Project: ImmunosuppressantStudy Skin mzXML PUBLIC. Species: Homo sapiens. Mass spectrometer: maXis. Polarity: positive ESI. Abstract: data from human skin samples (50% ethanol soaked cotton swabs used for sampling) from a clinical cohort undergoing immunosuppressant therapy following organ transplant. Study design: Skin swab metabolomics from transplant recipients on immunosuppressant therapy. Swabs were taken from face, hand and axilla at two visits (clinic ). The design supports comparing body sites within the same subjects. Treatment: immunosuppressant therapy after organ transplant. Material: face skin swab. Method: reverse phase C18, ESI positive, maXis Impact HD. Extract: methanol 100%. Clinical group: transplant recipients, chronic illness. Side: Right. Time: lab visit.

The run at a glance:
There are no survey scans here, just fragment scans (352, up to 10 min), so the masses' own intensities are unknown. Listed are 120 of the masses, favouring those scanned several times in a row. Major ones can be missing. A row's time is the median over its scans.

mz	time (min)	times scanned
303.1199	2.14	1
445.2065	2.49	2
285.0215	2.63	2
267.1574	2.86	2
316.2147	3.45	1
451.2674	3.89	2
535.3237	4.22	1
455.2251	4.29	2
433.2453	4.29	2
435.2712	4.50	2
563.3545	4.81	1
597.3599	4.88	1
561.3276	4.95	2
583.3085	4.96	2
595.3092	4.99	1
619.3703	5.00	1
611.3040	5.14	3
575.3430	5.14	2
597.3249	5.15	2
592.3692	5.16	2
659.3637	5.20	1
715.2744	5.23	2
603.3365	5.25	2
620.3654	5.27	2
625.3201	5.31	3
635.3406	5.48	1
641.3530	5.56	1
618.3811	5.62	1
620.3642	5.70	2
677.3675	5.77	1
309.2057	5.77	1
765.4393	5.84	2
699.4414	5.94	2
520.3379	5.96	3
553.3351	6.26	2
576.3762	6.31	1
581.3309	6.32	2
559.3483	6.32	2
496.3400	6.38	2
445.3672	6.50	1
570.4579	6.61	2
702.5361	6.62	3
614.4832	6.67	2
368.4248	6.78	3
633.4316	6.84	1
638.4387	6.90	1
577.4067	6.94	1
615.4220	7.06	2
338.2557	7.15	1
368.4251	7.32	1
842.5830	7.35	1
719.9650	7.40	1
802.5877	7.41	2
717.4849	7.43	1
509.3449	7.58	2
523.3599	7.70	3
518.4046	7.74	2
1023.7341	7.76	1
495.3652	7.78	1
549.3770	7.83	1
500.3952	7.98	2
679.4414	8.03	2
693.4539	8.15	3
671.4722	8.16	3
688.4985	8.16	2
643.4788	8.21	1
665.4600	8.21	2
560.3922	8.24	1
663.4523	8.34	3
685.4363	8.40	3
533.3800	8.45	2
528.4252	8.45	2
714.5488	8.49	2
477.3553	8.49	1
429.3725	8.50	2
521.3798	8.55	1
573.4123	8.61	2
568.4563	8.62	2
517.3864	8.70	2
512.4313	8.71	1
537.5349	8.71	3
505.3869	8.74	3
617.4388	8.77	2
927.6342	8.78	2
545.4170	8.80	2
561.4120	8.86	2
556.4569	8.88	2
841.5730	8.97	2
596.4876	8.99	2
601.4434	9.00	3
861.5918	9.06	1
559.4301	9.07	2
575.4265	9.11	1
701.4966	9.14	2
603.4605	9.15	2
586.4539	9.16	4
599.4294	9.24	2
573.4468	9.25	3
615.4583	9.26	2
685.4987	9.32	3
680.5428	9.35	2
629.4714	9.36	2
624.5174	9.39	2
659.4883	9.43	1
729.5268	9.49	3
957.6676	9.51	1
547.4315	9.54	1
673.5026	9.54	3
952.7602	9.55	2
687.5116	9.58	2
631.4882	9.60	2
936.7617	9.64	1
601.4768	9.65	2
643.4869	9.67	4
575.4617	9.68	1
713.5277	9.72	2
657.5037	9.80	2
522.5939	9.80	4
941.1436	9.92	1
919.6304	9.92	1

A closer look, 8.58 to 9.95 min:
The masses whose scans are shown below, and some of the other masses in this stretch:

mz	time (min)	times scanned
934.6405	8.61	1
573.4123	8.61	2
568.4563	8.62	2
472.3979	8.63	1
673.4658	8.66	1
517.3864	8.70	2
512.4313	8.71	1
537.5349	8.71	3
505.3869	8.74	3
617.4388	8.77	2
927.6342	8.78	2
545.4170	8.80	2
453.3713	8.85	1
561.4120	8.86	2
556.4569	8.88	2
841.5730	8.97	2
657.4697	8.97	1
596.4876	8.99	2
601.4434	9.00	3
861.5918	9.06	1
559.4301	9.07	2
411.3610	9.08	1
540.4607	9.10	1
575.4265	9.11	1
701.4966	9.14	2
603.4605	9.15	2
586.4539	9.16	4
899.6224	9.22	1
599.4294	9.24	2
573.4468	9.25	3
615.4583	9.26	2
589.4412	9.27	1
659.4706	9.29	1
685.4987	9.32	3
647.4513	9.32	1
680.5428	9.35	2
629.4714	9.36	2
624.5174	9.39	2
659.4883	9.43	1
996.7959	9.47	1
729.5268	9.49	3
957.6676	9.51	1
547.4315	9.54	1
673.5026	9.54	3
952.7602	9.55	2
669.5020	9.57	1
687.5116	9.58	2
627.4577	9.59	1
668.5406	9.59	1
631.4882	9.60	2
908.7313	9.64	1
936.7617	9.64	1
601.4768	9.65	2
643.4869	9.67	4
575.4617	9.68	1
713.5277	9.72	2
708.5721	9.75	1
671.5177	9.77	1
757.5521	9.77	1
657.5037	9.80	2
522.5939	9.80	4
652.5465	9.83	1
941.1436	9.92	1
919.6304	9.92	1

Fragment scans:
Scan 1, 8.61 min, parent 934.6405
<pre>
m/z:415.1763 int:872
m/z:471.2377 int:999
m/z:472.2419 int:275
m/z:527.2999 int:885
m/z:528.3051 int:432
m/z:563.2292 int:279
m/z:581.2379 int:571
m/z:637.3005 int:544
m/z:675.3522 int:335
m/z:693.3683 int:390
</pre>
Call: Likely CC(C)(C)c1cc(CCC(=O)OCC(CO)(COC(=O)CCc2cc(C(C)(C)C)c(O)c(C(C)(C)C)c2)COC(=O)CCc2cc(C(C)(C)C)c(O)c(C(C)(C)C)c2)cc(C(C)(C)C)c1O (C56H84O10, [M+NH4]+). A better scan would help confirm this. (p = 0.70).
Peaks: 415.1763 C23H27O7+ | 471.2377 C27H35O7+ | 527.2999 C31H43O7+ | 581.2379 C32H37O10+ | 637.3005 C36H45O10+
Ranked candidates for C56H84O10 [M+NH4]+: CC(C)(C)c1cc(CCC(=O)OCC(CO)(COC(=O)CCc2cc(C(C)(C)C)c(O)c(C(C)(C)C)c2)COC(=O)CCc2cc(C(C)(C)C)c(O)c(C(C)(C)C)c2)cc(C(C)(C)C)c1O, p=70% | other, p=30%

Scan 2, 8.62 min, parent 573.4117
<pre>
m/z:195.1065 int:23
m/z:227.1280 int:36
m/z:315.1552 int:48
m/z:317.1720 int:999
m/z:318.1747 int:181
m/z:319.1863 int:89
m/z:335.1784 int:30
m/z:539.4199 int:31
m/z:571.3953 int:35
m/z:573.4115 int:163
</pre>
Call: Ion C33H58NaO6+, likely [M+Na]+ of C33H58O6; structure open. (p = 0.88).
Peaks: 315.1552 C17H24NaO4+ | 317.1720 C17H26NaO4+ | 319.1863 C17H28NaO4+ | 573.4115 C33H58NaO6+ (precursor)

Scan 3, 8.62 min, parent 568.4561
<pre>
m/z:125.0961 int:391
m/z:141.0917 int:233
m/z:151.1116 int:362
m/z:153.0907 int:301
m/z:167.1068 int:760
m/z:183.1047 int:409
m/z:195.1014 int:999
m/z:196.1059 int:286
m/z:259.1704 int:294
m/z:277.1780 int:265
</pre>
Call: Comes out with scan 2, and the two masses fit one molecule, C33H58O6, as [M+Na]+ there and [M+NH4]+ here. So this ion is probably C33H62NO6+.
Peaks: 125.0961 C8H13O+ | 141.0917 C8H13O2+ | 151.1116 C10H15O+ | 153.0907 C9H13O2+ | 167.1068 C10H15O2+ | 183.1047 C13H13N+• | 195.1014 C11H15O3+ | 259.1704 C17H23O2+

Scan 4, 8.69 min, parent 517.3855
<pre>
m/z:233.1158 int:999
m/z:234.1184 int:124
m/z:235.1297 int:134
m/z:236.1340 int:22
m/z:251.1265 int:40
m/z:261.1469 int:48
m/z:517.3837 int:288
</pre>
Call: Ion C30H54NaO5+, likely [M+Na]+ of C30H54O5; structure open. (p = 0.87).
Peaks: 235.1297 C12H20NaO3+ | 261.1469 C14H22NaO3+ | 517.3837 C30H54NaO5+ (precursor)

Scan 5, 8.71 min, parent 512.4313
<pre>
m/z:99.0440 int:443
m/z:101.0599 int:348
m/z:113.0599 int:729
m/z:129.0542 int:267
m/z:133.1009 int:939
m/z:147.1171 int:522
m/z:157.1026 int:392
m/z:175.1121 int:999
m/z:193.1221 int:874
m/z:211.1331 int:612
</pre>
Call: Appears at about the same time as scan 4, and the two masses fit one molecule, C30H54O5, as [M+Na]+ there and [M+NH4]+ here. So this ion is probably C30H58NO5+.
Peaks: 99.0440 C5H7O2+ | 101.0599 C5H9O2+ | 113.0599 C6H9O2+ | 129.0542 C6H9O3+ | 133.1009 C10H13+ | 147.1171 C11H15+ | 175.1121 C12H15O+ | 193.1221 C12H17O2+ | 211.1331 C12H19O3+

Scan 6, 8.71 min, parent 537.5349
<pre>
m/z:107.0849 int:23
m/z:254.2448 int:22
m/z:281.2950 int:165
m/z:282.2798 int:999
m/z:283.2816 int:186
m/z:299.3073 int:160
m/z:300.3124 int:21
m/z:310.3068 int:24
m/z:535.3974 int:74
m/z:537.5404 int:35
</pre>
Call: Best ion formula, uncertain: C34H69N2O2+. A better scan would help confirm this. (p = 0.72).
Peaks: 281.2950 C18H37N2+ | 282.2798 C18H36NO+ | 299.3073 C18H39N2O+ | 537.5404 C34H69N2O2+ (precursor)
Ranked candidates for C34H68N2O2 [M+H]+: N-[2-(hexadecanoylamino)ethyl]hexadecanamide, CCCCCCCCCCCCCCCC(=O)NCCNC(=O)CCCCCCCCCCCCCCC, p=25% | 2-hexyl-N-[2-(2-hexyldecanoylamino)ethyl]decanamide, CCCCCCCCC(CCCCCC)C(=O)NCCNC(=O)C(CCCCCC)CCCCCCCC, p=3% | other, p=72%

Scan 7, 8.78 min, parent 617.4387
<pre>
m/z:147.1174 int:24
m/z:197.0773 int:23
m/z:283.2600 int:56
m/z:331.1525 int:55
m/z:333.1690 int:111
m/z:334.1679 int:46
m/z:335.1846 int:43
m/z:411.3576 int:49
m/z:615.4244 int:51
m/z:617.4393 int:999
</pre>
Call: Fragments with one fitting formula: 147.1174 C11H15+. No formula scored well. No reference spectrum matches.

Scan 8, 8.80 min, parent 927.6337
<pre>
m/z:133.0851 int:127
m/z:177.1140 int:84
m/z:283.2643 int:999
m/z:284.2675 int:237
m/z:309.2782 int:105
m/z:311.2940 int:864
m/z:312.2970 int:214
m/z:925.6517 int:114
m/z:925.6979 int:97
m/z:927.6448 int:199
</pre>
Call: No formula scored well. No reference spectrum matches.

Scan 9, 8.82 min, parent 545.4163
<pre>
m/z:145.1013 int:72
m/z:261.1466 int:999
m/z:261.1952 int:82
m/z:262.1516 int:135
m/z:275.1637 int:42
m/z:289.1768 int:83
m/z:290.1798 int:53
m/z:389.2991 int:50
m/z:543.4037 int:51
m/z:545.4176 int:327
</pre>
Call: Ion C32H58NaO5+, likely [M+Na]+ of C32H58O5; structure open. A better scan would help confirm this. (p = 0.82).
Peaks: 145.1013 C11H13+ | 261.1466 C14H22NaO3+ | 289.1768 C16H26NaO3+ | 545.4176 C32H58NaO5+ (precursor)

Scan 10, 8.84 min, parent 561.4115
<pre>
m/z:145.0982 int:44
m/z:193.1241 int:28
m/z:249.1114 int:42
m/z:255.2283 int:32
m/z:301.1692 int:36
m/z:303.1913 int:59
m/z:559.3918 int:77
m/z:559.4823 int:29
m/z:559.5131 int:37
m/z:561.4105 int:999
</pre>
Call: Best ion formula, uncertain: C32H58NaO6+. This ion alone may not settle the call.

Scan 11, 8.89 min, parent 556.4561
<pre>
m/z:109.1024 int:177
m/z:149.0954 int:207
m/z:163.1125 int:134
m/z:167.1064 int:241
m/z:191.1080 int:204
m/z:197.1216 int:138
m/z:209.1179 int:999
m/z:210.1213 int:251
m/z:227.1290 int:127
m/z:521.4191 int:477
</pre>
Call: Best ion formula, uncertain: C32H62NO6+. (p = 0.58).
Peaks: 149.0954 C10H13O+ | 163.1125 C11H15O+ | 167.1064 C10H15O2+ | 191.1080 C12H15O2+ | 209.1179 C12H17O3+ | 227.1290 C12H19O4+ | 521.4191 C32H57O5+ (loss of H2O + NH3)

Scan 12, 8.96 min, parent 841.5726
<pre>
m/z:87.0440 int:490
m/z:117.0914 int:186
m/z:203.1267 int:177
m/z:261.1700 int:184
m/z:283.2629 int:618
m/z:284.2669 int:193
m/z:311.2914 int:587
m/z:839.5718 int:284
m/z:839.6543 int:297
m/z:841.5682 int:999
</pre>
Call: Fragments with one fitting formula: 117.0914 C6H13O2+, 87.0440 C4H7O2+. No formula scored well. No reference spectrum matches.

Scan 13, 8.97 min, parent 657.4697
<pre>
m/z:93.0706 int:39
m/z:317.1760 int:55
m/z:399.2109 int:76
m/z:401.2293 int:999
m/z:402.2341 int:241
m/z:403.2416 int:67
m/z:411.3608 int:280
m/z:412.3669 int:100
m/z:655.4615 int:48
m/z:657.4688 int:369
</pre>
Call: Ion C38H66NaO7+, likely [M+Na]+ of C38H66O7; structure open. A better scan would help confirm this. (p = 0.88).
Peaks: 317.1760 C19H25O4+ | 401.2293 C22H34NaO5+

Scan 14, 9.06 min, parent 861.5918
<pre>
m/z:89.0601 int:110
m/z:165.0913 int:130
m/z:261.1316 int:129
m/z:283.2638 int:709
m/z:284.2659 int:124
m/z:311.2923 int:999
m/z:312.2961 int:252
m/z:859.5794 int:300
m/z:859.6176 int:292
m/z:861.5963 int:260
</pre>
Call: Best ion formula, uncertain: C46H85O14+.

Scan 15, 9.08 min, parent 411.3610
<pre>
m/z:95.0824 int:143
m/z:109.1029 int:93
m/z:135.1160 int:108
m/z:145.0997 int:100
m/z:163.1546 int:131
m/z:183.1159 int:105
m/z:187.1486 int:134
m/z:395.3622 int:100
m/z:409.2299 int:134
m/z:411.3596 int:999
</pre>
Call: Best ion formula, uncertain: C29H47O+. A better scan would help confirm this.

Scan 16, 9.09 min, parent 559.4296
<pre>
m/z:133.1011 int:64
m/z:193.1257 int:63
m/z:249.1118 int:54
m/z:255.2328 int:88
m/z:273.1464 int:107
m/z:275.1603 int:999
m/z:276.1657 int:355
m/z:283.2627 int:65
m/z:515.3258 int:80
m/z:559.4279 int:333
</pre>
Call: Best ion formula, uncertain: C33H60NaO5+. A better scan would help confirm this. (p = 0.70).
Peaks: 133.1011 C10H13+ | 255.2328 C16H31O2+ | 273.1464 C15H22NaO3+ | 275.1603 C15H24NaO3+ | 283.2627 C18H35O2+ | 559.4279 C33H60NaO5+ (precursor)

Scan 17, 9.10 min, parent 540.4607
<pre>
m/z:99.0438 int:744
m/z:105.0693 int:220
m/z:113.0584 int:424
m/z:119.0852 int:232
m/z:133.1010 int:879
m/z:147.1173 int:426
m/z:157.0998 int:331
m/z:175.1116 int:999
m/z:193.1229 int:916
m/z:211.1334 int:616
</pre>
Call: Best ion formula, uncertain: C32H62NO5+. (p = 0.58).
Peaks: 99.0438 C5H7O2+ | 105.0693 C8H9+ | 119.0852 C9H11+ | 133.1010 C10H13+ | 147.1173 C11H15+ | 175.1116 C12H15O+ | 193.1229 C12H17O2+ | 211.1334 C12H19O3+

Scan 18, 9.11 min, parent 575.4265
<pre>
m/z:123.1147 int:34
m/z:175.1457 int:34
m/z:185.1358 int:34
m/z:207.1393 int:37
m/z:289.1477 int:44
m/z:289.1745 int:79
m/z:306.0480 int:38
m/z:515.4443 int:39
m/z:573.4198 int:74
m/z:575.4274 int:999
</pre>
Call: No formula scored well. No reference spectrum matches.

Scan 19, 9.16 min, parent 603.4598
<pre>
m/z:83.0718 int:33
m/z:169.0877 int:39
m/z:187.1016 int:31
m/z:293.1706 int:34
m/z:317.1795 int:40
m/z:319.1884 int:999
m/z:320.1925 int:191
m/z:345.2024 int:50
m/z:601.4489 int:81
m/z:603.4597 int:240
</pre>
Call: Best ion formula, uncertain: C35H64NaO6+. (p = 0.56).
Peaks: 319.1884 C17H28NaO4+ | 345.2024 C19H30NaO4+ | 603.4597 C35H64NaO6+ (precursor)
Ranked candidates for C35H64O6 [M+Na]+: Longifolicin, CCCCCCCCCCCCCCC(O)C1CCC(C(O)CCC(O)CCCCCCCC2=CC(C)OC2=O)O1, p=4% | Murisolin, CCCCCCCCCCCCC(O)C1CCC(C(O)CCCCCCCCCCC(O)CC2=CC(C)OC2=O)O1, p=4% | Corossoline, CCCCCCCCCCCCC(O)C1CCC(C(O)CCCCC(O)CCCCCCCC2=CC(C)OC2=O)O1, p=3% | other, p=89%

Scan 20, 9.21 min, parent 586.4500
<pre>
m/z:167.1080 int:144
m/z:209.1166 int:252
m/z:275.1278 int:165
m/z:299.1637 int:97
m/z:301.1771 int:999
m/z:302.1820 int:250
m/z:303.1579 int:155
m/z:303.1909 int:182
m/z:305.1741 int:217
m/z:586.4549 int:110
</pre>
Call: Best ion formula, uncertain: C33H64NO5S+.

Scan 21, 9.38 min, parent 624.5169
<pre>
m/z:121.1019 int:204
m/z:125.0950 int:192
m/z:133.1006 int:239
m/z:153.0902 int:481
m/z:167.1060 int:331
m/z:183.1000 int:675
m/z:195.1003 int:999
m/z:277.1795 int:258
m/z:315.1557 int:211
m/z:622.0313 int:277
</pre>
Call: Best ion formula, uncertain: C37H70NO6+. A better scan would help confirm this.

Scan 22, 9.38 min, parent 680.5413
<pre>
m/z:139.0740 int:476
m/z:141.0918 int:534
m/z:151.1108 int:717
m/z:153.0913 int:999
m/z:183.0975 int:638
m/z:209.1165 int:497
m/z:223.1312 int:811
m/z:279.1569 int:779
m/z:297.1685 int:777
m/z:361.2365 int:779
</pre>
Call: Fragments with one fitting formula: 141.0918 C8H13O2+. Ranked ion formulas (unconfirmed): C35H74N3O9+, score 0.12. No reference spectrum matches.

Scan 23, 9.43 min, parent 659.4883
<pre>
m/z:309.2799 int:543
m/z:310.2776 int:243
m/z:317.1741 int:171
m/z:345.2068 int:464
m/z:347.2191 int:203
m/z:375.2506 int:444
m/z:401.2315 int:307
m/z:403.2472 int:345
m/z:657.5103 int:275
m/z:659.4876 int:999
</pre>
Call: Best ion formula, uncertain: C40H67O7+.

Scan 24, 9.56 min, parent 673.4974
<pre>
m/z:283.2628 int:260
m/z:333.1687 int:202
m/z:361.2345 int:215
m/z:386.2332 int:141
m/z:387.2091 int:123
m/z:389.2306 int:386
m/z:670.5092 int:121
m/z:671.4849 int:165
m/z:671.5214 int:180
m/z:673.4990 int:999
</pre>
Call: No formula scored well. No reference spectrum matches.

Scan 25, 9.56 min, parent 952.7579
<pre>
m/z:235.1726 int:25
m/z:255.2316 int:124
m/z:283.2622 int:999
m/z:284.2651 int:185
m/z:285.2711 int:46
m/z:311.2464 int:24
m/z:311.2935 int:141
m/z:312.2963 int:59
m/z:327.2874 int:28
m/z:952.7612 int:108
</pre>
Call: Ion C52H106NO13+, likely [M+NH4]+ of C52H102O13; structure open. (p = 0.78).
Peaks: 255.2316 C16H31O2+ | 283.2622 C18H35O2+ | 311.2935 C20H39O2+ | 952.7612 C52H106NO13+ (precursor)
Ranked candidates for C52H102O13 [M+NH4]+: CCCCCCCCCCCCCCCC(=O)OCCOCCOCCOCCOCCOCCOCCOCCOCCOCCOC(=O)CCCCCCCCCCCCCCC, p=45% | CCCCCCCCCCCCCCCCCC(=O)OCCOCCOCCOCCOCCOCCOCCOCCOCCOCCOC(=O)CCCCCCCCCCCCC (in silico), p=6% | other, p=49%

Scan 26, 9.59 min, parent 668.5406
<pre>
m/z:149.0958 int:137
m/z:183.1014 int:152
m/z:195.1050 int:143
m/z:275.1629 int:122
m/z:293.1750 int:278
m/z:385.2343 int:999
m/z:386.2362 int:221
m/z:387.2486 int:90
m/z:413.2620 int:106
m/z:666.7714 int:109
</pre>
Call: No formula scored well. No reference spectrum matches.

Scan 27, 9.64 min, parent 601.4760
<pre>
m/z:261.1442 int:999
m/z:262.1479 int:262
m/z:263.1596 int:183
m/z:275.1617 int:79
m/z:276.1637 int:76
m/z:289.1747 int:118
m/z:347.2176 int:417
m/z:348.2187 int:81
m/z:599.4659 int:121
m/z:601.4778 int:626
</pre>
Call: No formula scored well. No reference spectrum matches.

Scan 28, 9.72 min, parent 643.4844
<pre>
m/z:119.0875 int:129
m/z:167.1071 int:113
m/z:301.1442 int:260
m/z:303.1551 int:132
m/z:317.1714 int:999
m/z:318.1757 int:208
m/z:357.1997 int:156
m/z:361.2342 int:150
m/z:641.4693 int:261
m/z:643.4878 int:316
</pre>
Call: No formula scored well. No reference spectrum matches.

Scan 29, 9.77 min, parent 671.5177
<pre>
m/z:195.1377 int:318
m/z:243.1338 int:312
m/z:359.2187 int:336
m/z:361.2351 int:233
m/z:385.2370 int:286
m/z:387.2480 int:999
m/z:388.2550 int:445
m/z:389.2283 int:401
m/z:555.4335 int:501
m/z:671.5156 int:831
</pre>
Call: No formula scored well. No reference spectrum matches.

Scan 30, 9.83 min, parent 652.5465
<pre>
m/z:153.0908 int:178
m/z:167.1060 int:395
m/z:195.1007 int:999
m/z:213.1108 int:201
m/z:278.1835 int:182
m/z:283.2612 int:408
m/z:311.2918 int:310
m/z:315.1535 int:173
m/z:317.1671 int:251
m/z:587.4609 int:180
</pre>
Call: No formula scored well. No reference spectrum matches.

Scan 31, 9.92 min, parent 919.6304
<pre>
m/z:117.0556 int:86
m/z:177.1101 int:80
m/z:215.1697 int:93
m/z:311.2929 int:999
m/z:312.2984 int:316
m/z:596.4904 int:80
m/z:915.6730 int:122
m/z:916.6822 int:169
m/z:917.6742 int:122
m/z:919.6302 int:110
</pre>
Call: Fragments with one fitting formula: 117.0556 C5H9O3+. No formula scored well. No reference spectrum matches.

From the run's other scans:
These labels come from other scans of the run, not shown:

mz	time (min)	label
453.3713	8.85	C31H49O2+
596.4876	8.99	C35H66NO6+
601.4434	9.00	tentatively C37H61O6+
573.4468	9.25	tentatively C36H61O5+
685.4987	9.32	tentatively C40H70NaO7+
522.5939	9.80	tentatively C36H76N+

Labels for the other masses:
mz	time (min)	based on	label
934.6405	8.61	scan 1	likely CC(C)(C)c1cc(CCC(=O)OCC(CO)(COC(=O)CCc2cc(C(C)(C)C)c(O)c(C(C)(C)C)c2)COC(=O)CCc2cc(C(C)(C)C)c(O)c(C(C)(C)C)c2)cc(C(C)(C)C)c1O, C56H84O10 [M+NH4]+, usually a lab contaminant
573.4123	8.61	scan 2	probably C33H58O6 [M+Na]+
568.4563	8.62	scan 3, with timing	probably [M+NH4]+ of the molecule that gives 573.4123 (C33H58O6)
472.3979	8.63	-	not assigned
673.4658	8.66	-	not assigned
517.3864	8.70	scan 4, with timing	probably [M+Na]+ of the molecule that gives 512.4313 (C30H54O5)
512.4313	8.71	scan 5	probably C30H54O5 [M+NH4]+
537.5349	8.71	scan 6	tentatively C34H69N2O2+
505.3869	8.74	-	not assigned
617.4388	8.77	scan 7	not assigned
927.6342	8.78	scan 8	not assigned
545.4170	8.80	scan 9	probably C32H58O5 [M+Na]+
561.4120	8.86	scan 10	tentatively C32H58NaO6+
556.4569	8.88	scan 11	tentatively C32H62NO6+
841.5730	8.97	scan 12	not assigned
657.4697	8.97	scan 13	probably C38H66O7 [M+Na]+
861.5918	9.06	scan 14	tentatively C46H85O14+
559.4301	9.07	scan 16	tentatively C33H60NaO5+
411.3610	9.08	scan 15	tentatively C29H47O+
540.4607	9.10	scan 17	tentatively C32H62NO5+
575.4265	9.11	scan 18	not assigned
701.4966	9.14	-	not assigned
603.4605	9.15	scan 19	tentatively C35H64NaO6+
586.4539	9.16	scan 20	tentatively C33H64NO5S+
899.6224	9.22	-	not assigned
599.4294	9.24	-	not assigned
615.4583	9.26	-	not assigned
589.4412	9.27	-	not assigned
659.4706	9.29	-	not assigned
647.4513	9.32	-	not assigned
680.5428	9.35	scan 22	not assigned
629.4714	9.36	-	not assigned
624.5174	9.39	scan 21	tentatively C37H70NO6+
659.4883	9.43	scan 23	tentatively C40H67O7+
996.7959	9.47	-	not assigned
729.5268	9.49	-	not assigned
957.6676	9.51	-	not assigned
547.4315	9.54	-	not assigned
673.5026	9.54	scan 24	not assigned
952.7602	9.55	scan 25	probably C52H102O13 [M+NH4]+
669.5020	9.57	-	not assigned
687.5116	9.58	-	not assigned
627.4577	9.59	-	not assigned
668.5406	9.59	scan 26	not assigned
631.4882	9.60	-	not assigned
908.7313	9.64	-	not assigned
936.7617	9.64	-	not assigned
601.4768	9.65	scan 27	not assigned
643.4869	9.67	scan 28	not assigned
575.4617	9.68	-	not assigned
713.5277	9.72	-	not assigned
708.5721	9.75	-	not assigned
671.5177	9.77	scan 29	not assigned
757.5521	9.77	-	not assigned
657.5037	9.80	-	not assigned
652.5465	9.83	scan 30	not assigned
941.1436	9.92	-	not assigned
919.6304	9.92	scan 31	not assigned

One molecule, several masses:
- At 8.61 min, 2 masses probably come from one molecule, C33H58O6: 573.4123 [M+Na]+ and 568.4563 [M+NH4]+.
- At 8.71 min, 2 masses probably come from one molecule, C30H54O5: 512.4313 [M+NH4]+ and 517.3864 [M+Na]+.